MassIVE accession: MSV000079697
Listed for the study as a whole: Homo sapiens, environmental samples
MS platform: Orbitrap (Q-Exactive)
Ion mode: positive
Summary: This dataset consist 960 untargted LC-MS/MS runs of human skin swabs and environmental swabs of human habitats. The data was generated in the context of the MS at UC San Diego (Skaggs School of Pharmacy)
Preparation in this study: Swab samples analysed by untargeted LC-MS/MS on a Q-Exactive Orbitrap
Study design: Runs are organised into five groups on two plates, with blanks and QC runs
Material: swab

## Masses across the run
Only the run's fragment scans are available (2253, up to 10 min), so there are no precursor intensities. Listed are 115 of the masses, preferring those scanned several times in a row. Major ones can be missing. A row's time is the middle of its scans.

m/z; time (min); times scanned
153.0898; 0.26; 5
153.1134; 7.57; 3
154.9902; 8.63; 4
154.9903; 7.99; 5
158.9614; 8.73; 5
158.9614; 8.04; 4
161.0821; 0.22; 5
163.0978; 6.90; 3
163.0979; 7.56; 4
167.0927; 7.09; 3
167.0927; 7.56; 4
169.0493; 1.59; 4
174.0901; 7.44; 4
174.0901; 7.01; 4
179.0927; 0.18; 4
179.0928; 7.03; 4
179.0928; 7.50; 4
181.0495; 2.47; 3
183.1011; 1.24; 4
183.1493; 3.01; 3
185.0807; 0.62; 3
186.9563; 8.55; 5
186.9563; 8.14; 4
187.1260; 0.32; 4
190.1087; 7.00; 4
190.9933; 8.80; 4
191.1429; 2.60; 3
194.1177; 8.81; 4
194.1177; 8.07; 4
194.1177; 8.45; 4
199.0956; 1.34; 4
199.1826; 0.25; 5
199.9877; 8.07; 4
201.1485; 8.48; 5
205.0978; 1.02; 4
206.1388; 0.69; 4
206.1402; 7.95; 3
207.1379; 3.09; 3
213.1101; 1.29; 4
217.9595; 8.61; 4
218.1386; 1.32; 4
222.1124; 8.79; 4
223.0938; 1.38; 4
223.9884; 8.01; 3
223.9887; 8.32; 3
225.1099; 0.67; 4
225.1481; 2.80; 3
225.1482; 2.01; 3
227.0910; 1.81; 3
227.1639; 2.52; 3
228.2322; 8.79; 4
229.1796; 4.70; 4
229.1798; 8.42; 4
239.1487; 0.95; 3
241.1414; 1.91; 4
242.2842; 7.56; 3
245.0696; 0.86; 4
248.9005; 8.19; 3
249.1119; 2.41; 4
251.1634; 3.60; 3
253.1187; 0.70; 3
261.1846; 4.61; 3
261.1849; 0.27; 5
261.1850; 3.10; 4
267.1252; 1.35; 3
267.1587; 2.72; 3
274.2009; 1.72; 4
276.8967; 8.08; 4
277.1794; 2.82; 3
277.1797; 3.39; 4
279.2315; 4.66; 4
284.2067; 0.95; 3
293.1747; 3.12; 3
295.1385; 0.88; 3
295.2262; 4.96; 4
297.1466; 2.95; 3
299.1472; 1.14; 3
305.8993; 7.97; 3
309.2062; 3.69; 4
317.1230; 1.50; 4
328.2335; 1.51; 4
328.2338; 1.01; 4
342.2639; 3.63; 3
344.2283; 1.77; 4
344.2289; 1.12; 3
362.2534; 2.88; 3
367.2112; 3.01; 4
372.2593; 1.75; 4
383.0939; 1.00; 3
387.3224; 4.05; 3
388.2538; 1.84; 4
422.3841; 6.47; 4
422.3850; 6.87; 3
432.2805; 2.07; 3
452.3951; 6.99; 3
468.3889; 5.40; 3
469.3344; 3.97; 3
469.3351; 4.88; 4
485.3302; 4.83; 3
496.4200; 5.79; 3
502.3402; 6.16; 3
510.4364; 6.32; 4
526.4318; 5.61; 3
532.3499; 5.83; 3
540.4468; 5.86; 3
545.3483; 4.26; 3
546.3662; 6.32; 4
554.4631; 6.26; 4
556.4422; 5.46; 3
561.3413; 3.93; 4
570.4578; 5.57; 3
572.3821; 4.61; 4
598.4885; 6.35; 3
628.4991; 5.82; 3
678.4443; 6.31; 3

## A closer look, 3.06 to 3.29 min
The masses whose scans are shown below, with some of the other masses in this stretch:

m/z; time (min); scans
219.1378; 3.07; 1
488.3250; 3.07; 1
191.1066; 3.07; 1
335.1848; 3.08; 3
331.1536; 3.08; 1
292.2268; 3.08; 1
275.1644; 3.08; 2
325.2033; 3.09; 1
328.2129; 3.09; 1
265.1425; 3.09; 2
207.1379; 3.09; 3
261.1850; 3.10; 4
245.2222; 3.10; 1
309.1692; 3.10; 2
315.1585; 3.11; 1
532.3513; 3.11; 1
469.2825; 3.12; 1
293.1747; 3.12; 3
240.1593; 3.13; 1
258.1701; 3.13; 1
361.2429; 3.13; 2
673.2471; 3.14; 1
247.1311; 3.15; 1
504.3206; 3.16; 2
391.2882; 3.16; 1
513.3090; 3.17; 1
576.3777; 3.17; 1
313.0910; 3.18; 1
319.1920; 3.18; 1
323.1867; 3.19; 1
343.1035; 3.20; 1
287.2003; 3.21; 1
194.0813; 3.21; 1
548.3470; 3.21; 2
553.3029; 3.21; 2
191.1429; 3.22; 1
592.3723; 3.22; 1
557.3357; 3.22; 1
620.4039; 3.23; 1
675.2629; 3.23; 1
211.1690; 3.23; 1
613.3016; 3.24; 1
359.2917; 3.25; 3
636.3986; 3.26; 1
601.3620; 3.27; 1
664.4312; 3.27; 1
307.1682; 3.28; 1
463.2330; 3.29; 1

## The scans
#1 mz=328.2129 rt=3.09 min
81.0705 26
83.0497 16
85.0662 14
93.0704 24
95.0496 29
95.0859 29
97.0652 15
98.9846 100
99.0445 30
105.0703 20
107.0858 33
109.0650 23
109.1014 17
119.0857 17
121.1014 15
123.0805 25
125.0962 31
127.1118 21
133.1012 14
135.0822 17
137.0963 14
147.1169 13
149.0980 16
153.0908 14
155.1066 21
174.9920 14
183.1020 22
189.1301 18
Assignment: Best ion formula, uncertain: C17H30NO5+. May be an in-source fragment.
Peaks: 81.0705 = C6H9+ | 83.0497 = C5H7O+ | 93.0704 = C7H9+ | 95.0496 = C6H7O+ | 95.0859 = C7H11+ | 97.0652 = C6H9O+ | 99.0445 = C5H7O2+ | 105.0703 = C8H9+ | 107.0858 = C8H11+ | 109.0650 = C7H9O+ | 109.1014 = C8H13+ | 119.0857 = C9H11+ | 121.1014 = C9H13+ | 125.0962 = C8H13O+ | 127.1118 = C8H15O+ | 133.1012 = C10H13+ (C7H17NO5 lost) | 137.0963 = C9H13O+ (C8H17NO4 lost) | 147.1169 = C11H15+ (C6H15NO5 lost) | 153.0908 = C9H13O2+ (C8H17NO3 lost) | 155.1066 = C9H15O2+ (C8H15NO3 lost) | 183.1020 = C10H15O3+ (C7H15NO2 lost)

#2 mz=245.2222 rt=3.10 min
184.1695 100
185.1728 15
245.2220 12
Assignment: Tentatively N,N-dimethyl-3-(octanoylamino)propan-1-amine oxide, CCCCCCCC(=O)NCCC[N+](C)(C)[O-] (C13H28N2O2, [M+H]+).
Peaks: 184.1695 = C11H22NO+ (C2H7NO lost) | 245.2220 = C13H29N2O2+ (precursor)
Ranked candidates for C13H28N2O2 [M+H]+: N,N-dimethyl-3-(octanoylamino)propan-1-amine oxide, CCCCCCCC(=O)NCCC[N+](C)(C)[O-] 51% | none of these 49%

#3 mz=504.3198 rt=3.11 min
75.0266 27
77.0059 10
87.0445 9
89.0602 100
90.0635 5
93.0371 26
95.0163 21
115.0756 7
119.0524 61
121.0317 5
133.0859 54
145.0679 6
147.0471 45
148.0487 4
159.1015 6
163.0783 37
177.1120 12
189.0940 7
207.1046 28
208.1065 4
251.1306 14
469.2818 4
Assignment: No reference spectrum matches. Formula: undetermined. By mass alone: 159.1015 C8H15O3+, 133.0859 C6H13O3+, 115.0756 C6H11O2+, 89.0602 C4H9O2+, 87.0445 C4H7O2+. Often a marker: 133.0859 (polyethylene glycol unit), 89.0602 (polyethylene glycol unit); isomers are possible.

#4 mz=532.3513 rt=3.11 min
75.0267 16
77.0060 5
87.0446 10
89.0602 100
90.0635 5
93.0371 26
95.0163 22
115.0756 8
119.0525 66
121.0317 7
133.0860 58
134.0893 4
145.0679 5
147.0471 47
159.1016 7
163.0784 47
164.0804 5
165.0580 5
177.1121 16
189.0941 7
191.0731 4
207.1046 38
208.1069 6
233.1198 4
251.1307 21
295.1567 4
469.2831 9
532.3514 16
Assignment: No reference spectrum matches. Formula: undetermined. By mass alone: 159.1016 C8H15O3+, 133.0860 C6H13O3+, 115.0756 C6H11O2+, 89.0602 C4H9O2+, 87.0446 C4H7O2+. Often a marker: 133.0860 (polyethylene glycol unit), 89.0602 (polyethylene glycol unit); isomers are possible.

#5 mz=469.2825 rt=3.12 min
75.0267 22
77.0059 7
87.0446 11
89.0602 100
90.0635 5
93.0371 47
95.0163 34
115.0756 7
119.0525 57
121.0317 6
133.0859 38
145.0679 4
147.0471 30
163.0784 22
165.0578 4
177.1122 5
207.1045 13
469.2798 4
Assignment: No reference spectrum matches. Candidate ion formulas, none certain: C22H45O8S+ 0.11. By mass alone: 133.0859 C6H13O3+, 115.0756 C6H11O2+, 89.0602 C4H9O2+, 87.0446 C4H7O2+. Often a marker: 133.0859 (polyethylene glycol unit), 89.0602 (polyethylene glycol unit); isomers are possible.

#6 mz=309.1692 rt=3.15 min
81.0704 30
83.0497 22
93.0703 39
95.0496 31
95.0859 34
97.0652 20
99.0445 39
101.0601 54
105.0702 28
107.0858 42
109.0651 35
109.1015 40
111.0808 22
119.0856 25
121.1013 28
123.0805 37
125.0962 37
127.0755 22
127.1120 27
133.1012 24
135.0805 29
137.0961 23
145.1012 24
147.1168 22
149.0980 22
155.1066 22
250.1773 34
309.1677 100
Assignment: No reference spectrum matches. Candidate ion formulas, none certain: C17H25O5+ 0.84. If C17H25O5+: fragments: 155.1066 C9H15O2+, 147.1168 C11H15+, 145.1012 C11H13+, 137.0961 C9H13O+, 135.0805 C9H11O+, 133.1012 C10H13+, 127.1120 C8H15O+, 127.0755 C7H11O2+, 125.0962 C8H13O+, 121.1013 C9H13+, 119.0856 C9H11+, 111.0808 C7H11O+, 109.1015 C8H13+, 109.0651 C7H9O+, 107.0858 C8H11+, 105.0702 C8H9+, 101.0601 C5H9O2+, 99.0445 C5H7O2+, 97.0652 C6H9O+, 95.0859 C7H11+, 95.0496 C6H7O+, 93.0703 C7H9+, 83.0497 C5H7O+, 81.0704 C6H9+. Precursor loses C6H10O5 to 147.1168.

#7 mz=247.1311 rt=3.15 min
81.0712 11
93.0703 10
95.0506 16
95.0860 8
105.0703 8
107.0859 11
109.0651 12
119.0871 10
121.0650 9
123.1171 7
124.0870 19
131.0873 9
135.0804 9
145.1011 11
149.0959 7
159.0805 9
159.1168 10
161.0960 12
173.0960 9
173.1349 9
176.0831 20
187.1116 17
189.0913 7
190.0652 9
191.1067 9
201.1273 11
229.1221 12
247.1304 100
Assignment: Likely formula C13H20O3 ([M+Na]+, ion C13H20NaO3+). This ion alone may not settle the call.
Peaks: 93.0703 = C7H9+ (C6H11NaO3 lost) | 95.0860 = C7H11+ (C6H9NaO3 lost) | 105.0703 = C8H9+ (C5H11NaO3 lost) | 107.0859 = C8H11+ (C5H9NaO3 lost) | 109.0651 = C7H9O+ (C6H11NaO2 lost) | 121.0650 = C8H9O+ (C5H11NaO2 lost) | 123.1171 = C9H15+ (C4H5NaO3 lost) | 135.0804 = C9H11O+ (C4H9NaO2 lost) | 145.1011 = C11H13+ | 149.0959 = C10H13O+ (C3H7NaO2 lost) | 159.0805 = C11H11O+ | 159.1168 = C12H15+ | 161.0960 = C11H13O+ | 173.0960 = C12H13O+ | 187.1116 = C13H15O+ | 191.1067 = C12H15O2+ | 247.1304 = C13H20NaO3+ (precursor)

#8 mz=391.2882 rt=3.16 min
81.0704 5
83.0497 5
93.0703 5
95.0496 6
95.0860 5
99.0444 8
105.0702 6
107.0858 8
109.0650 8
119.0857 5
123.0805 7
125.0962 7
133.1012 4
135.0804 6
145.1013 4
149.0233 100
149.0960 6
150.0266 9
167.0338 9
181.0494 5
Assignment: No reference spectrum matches. Candidate ion formulas, none certain: C21H43O4S+ 0.22. By mass alone: 149.0960 C10H13O+, 135.0804 C9H11O+, 125.0962 C8H13O+, 109.0650 C7H9O+, 107.0858 C8H11+, 105.0702 C8H9+, 99.0444 C5H7O2+, 95.0496 C6H7O+, 93.0703 C7H9+.

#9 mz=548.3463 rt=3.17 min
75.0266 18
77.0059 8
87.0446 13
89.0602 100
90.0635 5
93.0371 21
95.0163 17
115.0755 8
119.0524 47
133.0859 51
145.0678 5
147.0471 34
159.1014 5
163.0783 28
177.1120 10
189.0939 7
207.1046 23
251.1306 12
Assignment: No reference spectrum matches. Formula: undetermined. By mass alone: 159.1014 C8H15O3+, 133.0859 C6H13O3+, 115.0755 C6H11O2+, 89.0602 C4H9O2+, 87.0446 C4H7O2+. Often a marker: 133.0859 (polyethylene glycol unit), 89.0602 (polyethylene glycol unit); isomers are possible.

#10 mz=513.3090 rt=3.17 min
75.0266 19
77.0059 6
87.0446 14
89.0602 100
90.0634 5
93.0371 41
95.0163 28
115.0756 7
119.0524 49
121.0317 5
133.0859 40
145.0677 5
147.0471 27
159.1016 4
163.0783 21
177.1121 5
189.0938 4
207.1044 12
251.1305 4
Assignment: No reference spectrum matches. Candidate ion formulas, none certain: C24H49O9S+ 0.75. The first would be C24H48O9S as [M+H]+. If C24H49O9S+: assigned ions: 251.1305 C11H23O4S+, 207.1044 C9H19O3S+, 189.0938 C9H17O2S+, 177.1121 C8H17O4+, 163.0783 C7H15O2S+, 159.1016 C8H15O3+, 147.0471 C6H11O2S+, 145.0677 C7H13OS+, 133.0859 C6H13O3+, 121.0317 C4H9O2S+, 119.0524 C5H11OS+, 115.0756 C6H11O2+, 95.0163 C2H7O2S+, 93.0371 C3H9OS+, 89.0602 C4H9O2+, 87.0446 C4H7O2+, 77.0059 C2H5OS+, 75.0266 C3H7S+.

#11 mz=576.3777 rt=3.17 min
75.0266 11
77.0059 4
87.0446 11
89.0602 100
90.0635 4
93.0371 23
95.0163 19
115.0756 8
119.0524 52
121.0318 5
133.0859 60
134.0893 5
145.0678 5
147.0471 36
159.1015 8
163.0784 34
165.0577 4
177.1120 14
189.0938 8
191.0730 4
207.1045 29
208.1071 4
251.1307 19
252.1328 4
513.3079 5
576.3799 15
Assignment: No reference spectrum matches. Formula: undetermined. By mass alone: 159.1015 C8H15O3+, 133.0859 C6H13O3+, 115.0756 C6H11O2+, 89.0602 C4H9O2+, 87.0446 C4H7O2+. Often a marker: 133.0859 (polyethylene glycol unit), 89.0602 (polyethylene glycol unit); isomers are possible.

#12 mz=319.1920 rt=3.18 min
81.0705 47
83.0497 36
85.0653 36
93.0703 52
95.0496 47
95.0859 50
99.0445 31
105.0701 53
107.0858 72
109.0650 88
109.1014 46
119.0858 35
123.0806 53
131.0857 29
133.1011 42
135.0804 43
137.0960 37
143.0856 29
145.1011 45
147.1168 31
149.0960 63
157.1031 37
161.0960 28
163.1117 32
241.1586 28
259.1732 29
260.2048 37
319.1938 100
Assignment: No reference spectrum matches. Formula: undetermined. By mass alone: 163.1117 C11H15O+, 149.0960 C10H13O+, 147.1168 C11H15+, 145.1011 C11H13+, 143.0856 C11H11+, 137.0960 C9H13O+, 135.0804 C9H11O+, 133.1011 C10H13+, 131.0857 C10H11+, 119.0858 C9H11+, 109.1014 C8H13+, 109.0650 C7H9O+, 107.0858 C8H11+, 105.0701 C8H9+, 99.0445 C5H7O2+, 95.0859 C7H11+, 95.0496 C6H7O+, 93.0703 C7H9+, 85.0653 C5H9O+, 83.0497 C5H7O+, 81.0705 C6H9+.

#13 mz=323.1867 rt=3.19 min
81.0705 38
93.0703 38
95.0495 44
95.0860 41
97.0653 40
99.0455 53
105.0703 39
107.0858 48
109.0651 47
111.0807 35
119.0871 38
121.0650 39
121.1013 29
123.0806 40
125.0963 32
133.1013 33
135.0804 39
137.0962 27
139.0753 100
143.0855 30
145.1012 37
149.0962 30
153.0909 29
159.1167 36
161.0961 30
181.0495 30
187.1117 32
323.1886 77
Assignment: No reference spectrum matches. Formula: undetermined. By mass alone: 159.1167 C12H15+, 149.0962 C10H13O+, 145.1012 C11H13+, 143.0855 C11H11+, 137.0962 C9H13O+, 135.0804 C9H11O+, 133.1013 C10H13+, 125.0963 C8H13O+, 121.1013 C9H13+, 121.0650 C8H9O+, 111.0807 C7H11O+, 109.0651 C7H9O+, 107.0858 C8H11+, 105.0703 C8H9+, 97.0653 C6H9O+, 95.0860 C7H11+, 95.0495 C6H7O+, 93.0703 C7H9+, 81.0705 C6H9+.

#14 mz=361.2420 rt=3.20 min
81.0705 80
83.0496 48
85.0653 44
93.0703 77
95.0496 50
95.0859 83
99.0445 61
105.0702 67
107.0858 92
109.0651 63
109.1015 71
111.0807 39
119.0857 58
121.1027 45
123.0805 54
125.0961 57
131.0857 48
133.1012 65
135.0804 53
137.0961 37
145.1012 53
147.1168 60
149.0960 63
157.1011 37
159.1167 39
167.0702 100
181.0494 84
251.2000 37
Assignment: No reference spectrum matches. Formula: undetermined. By mass alone: 159.1167 C12H15+, 157.1011 C12H13+, 149.0960 C10H13O+, 147.1168 C11H15+, 145.1012 C11H13+, 137.0961 C9H13O+, 135.0804 C9H11O+, 133.1012 C10H13+, 131.0857 C10H11+, 125.0961 C8H13O+, 119.0857 C9H11+, 111.0807 C7H11O+, 109.1015 C8H13+, 109.0651 C7H9O+, 107.0858 C8H11+, 105.0702 C8H9+, 99.0445 C5H7O2+, 95.0859 C7H11+, 95.0496 C6H7O+, 93.0703 C7H9+, 85.0653 C5H9O+, 83.0496 C5H7O+, 81.0705 C6H9+.

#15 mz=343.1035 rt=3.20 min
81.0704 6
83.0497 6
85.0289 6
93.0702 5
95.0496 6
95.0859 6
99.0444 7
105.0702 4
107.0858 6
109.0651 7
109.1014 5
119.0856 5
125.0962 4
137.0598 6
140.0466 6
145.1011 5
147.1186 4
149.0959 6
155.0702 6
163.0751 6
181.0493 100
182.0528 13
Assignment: Likely formula C15H20O10 ([M+H-H2O]+, ion C15H19O9+). A better scan would help confirm this.
Peaks: 81.0704 = C6H9+ | 83.0497 = C5H7O+ | 85.0289 = C4H5O2+ | 93.0702 = C7H9+ | 95.0496 = C6H7O+ | 95.0859 = C7H11+ | 99.0444 = C5H7O2+ | 105.0702 = C8H9+ | 107.0858 = C8H11+ | 109.0651 = C7H9O+ | 109.1014 = C8H13+ | 119.0856 = C9H11+ | 125.0962 = C8H13O+ | 137.0598 = C8H9O2+ | 145.1011 = C11H13+ (C4H6O9 lost) | 149.0959 = C10H13O+ (C5H6O8 lost) | 155.0702 = C8H11O3+ (C7H8O6 lost) | 163.0751 = C10H11O2+ (C5H8O7 lost) | 181.0493 = C9H9O4+ (C6H10O5 lost)
Ranked candidates for C15H20O10 [M+H-H2O]+: COc1cc(C(=O)OCC2OC(O)C(O)C(O)C2O)cc(OC)c1O 35% | Benzoic acid + 1O, 2MeO, O-Hex, COc1cc(C(=O)OC2OC(CO)C(O)C(O)C2O)cc(OC)c1O 3% | none of these 62%

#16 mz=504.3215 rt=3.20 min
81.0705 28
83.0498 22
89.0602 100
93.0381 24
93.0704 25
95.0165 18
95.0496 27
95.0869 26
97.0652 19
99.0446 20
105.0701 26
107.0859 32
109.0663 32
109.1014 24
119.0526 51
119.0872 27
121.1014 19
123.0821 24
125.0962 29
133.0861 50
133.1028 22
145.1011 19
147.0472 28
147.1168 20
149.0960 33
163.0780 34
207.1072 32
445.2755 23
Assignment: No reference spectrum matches. Formula: undetermined. By mass alone: 149.0960 C10H13O+, 147.1168 C11H15+, 145.1011 C11H13+, 133.0861 C6H13O3+, 125.0962 C8H13O+, 121.1014 C9H13+, 109.1014 C8H13+, 107.0859 C8H11+, 105.0701 C8H9+, 99.0446 C5H7O2+, 97.0652 C6H9O+, 95.0496 C6H7O+, 93.0704 C7H9+, 89.0602 C4H9O2+, 83.0498 C5H7O+, 81.0705 C6H9+. Often a marker: 133.0861 (polyethylene glycol unit), 89.0602 (polyethylene glycol unit); isomers are possible.

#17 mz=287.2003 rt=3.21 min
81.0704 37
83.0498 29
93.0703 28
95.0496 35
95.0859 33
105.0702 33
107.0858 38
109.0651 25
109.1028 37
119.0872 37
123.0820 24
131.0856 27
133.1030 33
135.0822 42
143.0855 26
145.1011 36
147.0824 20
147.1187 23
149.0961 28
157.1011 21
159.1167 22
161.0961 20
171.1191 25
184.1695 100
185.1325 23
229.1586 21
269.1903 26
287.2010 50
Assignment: The ion is C19H27O2+.
Peaks: 81.0704 = C6H9+ | 83.0498 = C5H7O+ | 93.0703 = C7H9+ (C12H18O2 lost) | 95.0496 = C6H7O+ (C13H20O lost) | 95.0859 = C7H11+ (C12H16O2 lost) | 105.0702 = C8H9+ (C11H18O2 lost) | 107.0858 = C8H11+ (C11H16O2 lost) | 109.0651 = C7H9O+ (C12H18O lost) | 131.0856 = C10H11+ (C9H16O2 lost) | 143.0855 = C11H11+ (C8H16O2 lost) | 145.1011 = C11H13+ (C8H14O2 lost) | 149.0961 = C10H13O+ (C9H14O lost) | 157.1011 = C12H13+ (C7H14O2 lost) | 159.1167 = C12H15+ (C7H12O2 lost) | 161.0961 = C11H13O+ (C8H14O lost) | 185.1325 = C14H17+ (C5H10O2 lost) | 229.1586 = C16H21O+ (C3H6O lost) | 269.1903 = C19H25O+ (H2O lost) | 287.2010 = C19H27O2+ (precursor)
Ranked candidates for C19H26O2 [M+H]+: 6-Dehydrotestosterone, CC12CCC(=O)C=C1C=CC1C2CCC2(C)C(O)CCC12 15% | CCC12CCC3C4CCC(=O)C=C4CCC3C1CCC2=O 5% | CC12CCC(=O)C=C1C=CC1C3CCCC3(CO)CCC12 4% | none of these 76%

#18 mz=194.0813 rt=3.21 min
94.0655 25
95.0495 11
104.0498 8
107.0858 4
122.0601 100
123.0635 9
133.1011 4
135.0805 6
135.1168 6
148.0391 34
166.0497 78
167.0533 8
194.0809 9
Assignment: Likely formula C10H11NO3 ([M+H]+, ion C10H12NO3+).
Peaks: 94.0655 = C6H8N+ (C4H4O3 lost) | 95.0495 = C6H7O+ (C4H5NO2 lost) | 104.0498 = C7H6N+ (C3H6O3 lost) | 107.0858 = C8H11+ (C2HNO3 lost) | 122.0601 = C7H8NO+ (C3H4O2 lost) | 135.0805 = C9H11O+ (CHNO2 lost) | 148.0391 = C8H6NO2+ (C2H6O lost) | 166.0497 = C8H8NO3+ (C2H4 lost) | 194.0809 = C10H12NO3+ (precursor)

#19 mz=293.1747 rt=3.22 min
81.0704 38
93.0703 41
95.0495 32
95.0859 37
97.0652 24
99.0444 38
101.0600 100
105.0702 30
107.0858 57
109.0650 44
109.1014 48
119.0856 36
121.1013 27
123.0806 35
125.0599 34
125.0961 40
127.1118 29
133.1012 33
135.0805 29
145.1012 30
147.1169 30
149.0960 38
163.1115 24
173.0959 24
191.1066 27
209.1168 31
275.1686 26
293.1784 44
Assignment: The ion is C17H25O4+.
Peaks: 81.0704 = C6H9+ | 93.0703 = C7H9+ | 95.0495 = C6H7O+ (C11H18O3 lost) | 95.0859 = C7H11+ (C10H14O4 lost) | 97.0652 = C6H9O+ (C11H16O3 lost) | 99.0444 = C5H7O2+ (C12H18O2 lost) | 101.0600 = C5H9O2+ (C12H16O2 lost) | 105.0702 = C8H9+ (C9H16O4 lost) | 107.0858 = C8H11+ (C9H14O4 lost) | 109.0650 = C7H9O+ (C10H16O3 lost) | 109.1014 = C8H13+ (C9H12O4 lost) | 119.0856 = C9H11+ (C8H14O4 lost) | 121.1013 = C9H13+ (C8H12O4 lost) | 125.0599 = C7H9O2+ (C10H16O2 lost) | 125.0961 = C8H13O+ (C9H12O3 lost) | 127.1118 = C8H15O+ (C9H10O3 lost) | 133.1012 = C10H13+ (C7H12O4 lost) | 135.0805 = C9H11O+ (C8H14O3 lost) | 145.1012 = C11H13+ (C6H12O4 lost) | 147.1169 = C11H15+ (C6H10O4 lost) | 149.0960 = C10H13O+ (C7H12O3 lost) | 163.1115 = C11H15O+ (C6H10O3 lost) | 173.0959 = C12H13O+ (C5H12O3 lost) | 191.1066 = C12H15O2+ (C5H10O2 lost) | 209.1168 = C12H17O3+ (C5H8O lost) | 293.1784 = C17H25O4+ (precursor)

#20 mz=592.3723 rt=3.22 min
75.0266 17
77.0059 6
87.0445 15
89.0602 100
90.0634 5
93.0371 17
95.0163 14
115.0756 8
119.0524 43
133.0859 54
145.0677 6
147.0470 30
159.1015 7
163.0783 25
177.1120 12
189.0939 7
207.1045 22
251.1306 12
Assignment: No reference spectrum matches. Formula: undetermined. By mass alone: 159.1015 C8H15O3+, 133.0859 C6H13O3+, 115.0756 C6H11O2+, 89.0602 C4H9O2+, 87.0445 C4H7O2+. Often a marker: 133.0859 (polyethylene glycol unit), 89.0602 (polyethylene glycol unit); isomers are possible.

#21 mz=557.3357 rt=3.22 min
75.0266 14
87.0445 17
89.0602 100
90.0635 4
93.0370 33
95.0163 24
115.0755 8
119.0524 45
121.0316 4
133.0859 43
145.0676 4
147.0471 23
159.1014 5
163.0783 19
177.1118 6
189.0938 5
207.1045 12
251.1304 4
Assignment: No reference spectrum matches. Formula: undetermined. By mass alone: 133.0859 C6H13O3+, 115.0755 C6H11O2+, 89.0602 C4H9O2+, 87.0445 C4H7O2+. Often a marker: 133.0859 (polyethylene glycol unit), 89.0602 (polyethylene glycol unit); isomers are possible.

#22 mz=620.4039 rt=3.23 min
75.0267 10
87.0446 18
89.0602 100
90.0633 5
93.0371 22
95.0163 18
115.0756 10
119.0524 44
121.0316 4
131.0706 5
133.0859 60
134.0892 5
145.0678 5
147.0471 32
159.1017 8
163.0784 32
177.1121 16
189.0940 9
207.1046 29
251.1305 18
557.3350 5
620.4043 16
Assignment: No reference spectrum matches. Formula: undetermined. By mass alone: 159.1017 C8H15O3+, 133.0859 C6H13O3+, 131.0706 C6H11O3+, 115.0756 C6H11O2+, 89.0602 C4H9O2+, 87.0446 C4H7O2+. Often a marker: 133.0859 (polyethylene glycol unit), 89.0602 (polyethylene glycol unit); isomers are possible.

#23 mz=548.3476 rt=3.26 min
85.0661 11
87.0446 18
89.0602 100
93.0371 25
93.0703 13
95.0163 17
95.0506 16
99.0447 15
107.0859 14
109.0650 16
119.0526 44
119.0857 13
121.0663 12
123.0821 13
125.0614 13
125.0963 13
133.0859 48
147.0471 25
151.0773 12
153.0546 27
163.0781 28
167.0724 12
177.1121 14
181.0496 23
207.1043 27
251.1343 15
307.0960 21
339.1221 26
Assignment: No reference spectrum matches. Formula: undetermined. By mass alone: 153.0546 C8H9O3+, 133.0859 C6H13O3+, 125.0963 C8H13O+, 119.0857 C9H11+, 109.0650 C7H9O+, 107.0859 C8H11+, 99.0447 C5H7O2+, 93.0703 C7H9+, 89.0602 C4H9O2+, 87.0446 C4H7O2+. Often a marker: 133.0859 (polyethylene glycol unit), 89.0602 (polyethylene glycol unit); isomers are possible.

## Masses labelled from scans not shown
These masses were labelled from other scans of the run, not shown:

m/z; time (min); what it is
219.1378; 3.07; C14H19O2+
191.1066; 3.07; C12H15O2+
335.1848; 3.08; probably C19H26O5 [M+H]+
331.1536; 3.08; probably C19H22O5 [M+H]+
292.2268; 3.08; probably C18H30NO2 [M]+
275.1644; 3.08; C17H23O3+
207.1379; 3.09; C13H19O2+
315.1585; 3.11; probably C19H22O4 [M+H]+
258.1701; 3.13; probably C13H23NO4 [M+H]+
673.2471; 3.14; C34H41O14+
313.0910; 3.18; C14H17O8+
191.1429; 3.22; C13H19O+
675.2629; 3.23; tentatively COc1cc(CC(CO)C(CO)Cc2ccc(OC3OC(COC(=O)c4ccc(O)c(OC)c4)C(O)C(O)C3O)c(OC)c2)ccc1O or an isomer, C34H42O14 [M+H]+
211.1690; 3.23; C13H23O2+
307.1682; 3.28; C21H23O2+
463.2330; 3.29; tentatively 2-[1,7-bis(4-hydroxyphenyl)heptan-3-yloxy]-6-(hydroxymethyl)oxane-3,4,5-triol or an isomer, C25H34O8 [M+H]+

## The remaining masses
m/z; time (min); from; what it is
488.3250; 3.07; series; probably a PEG-type polymer or detergent, one of a series with steps of C2H4O
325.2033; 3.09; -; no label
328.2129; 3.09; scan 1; tentatively C17H30NO5+
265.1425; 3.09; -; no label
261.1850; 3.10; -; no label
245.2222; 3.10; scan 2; tentatively N,N-dimethyl-3-(octanoylamino)propan-1-amine oxide, C13H28N2O2 [M+H]+, usually a lab contaminant
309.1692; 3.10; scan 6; no label
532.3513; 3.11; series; probably a PEG-type polymer or detergent, one of a series with steps of C2H4O
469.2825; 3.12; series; probably a PEG-type polymer or detergent, one of a series with steps of C2H4O
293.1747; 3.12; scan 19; C17H25O4+
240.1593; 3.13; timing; probably [M+H-H2O]+ of the molecule that gives 258.1701 (C13H23NO4)
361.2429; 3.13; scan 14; no label
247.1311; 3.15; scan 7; probably C13H20O3 [M+Na]+
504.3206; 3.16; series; probably a PEG-type polymer or detergent, one of a series with steps of C2H4O
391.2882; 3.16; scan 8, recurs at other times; no label (perhaps background, or a peak's tail)
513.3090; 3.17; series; probably a PEG-type polymer or detergent, one of a series with steps of C2H4O
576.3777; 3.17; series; probably a PEG-type polymer or detergent, one of a series with steps of C2H4O
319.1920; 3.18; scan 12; no label
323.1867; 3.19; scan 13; no label
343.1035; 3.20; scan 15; probably C15H20O10 [M+H-H2O]+
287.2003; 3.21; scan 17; C19H27O2+
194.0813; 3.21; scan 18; probably C10H11NO3 [M+H]+
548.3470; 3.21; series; probably a PEG-type polymer or detergent, one of a series with steps of C2H4O
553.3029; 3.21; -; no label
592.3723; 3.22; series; probably a PEG-type polymer or detergent, one of a series with steps of C2H4O
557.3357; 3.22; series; probably a PEG-type polymer or detergent, one of a series with steps of C2H4O
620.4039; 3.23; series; probably a PEG-type polymer or detergent, one of a series with steps of C2H4O
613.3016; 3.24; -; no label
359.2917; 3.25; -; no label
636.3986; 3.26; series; probably a PEG-type polymer or detergent, one of a series with steps of C2H4O
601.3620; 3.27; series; probably a PEG-type polymer or detergent, one of a series with steps of C2H4O
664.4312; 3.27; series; probably a PEG-type polymer or detergent, one of a series with steps of C2H4O

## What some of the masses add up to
- At 3.13 min, 2 masses probably come from one molecule, C13H23NO4: 258.1701 [M+H]+ and 240.1593 [M+H-H2O]+.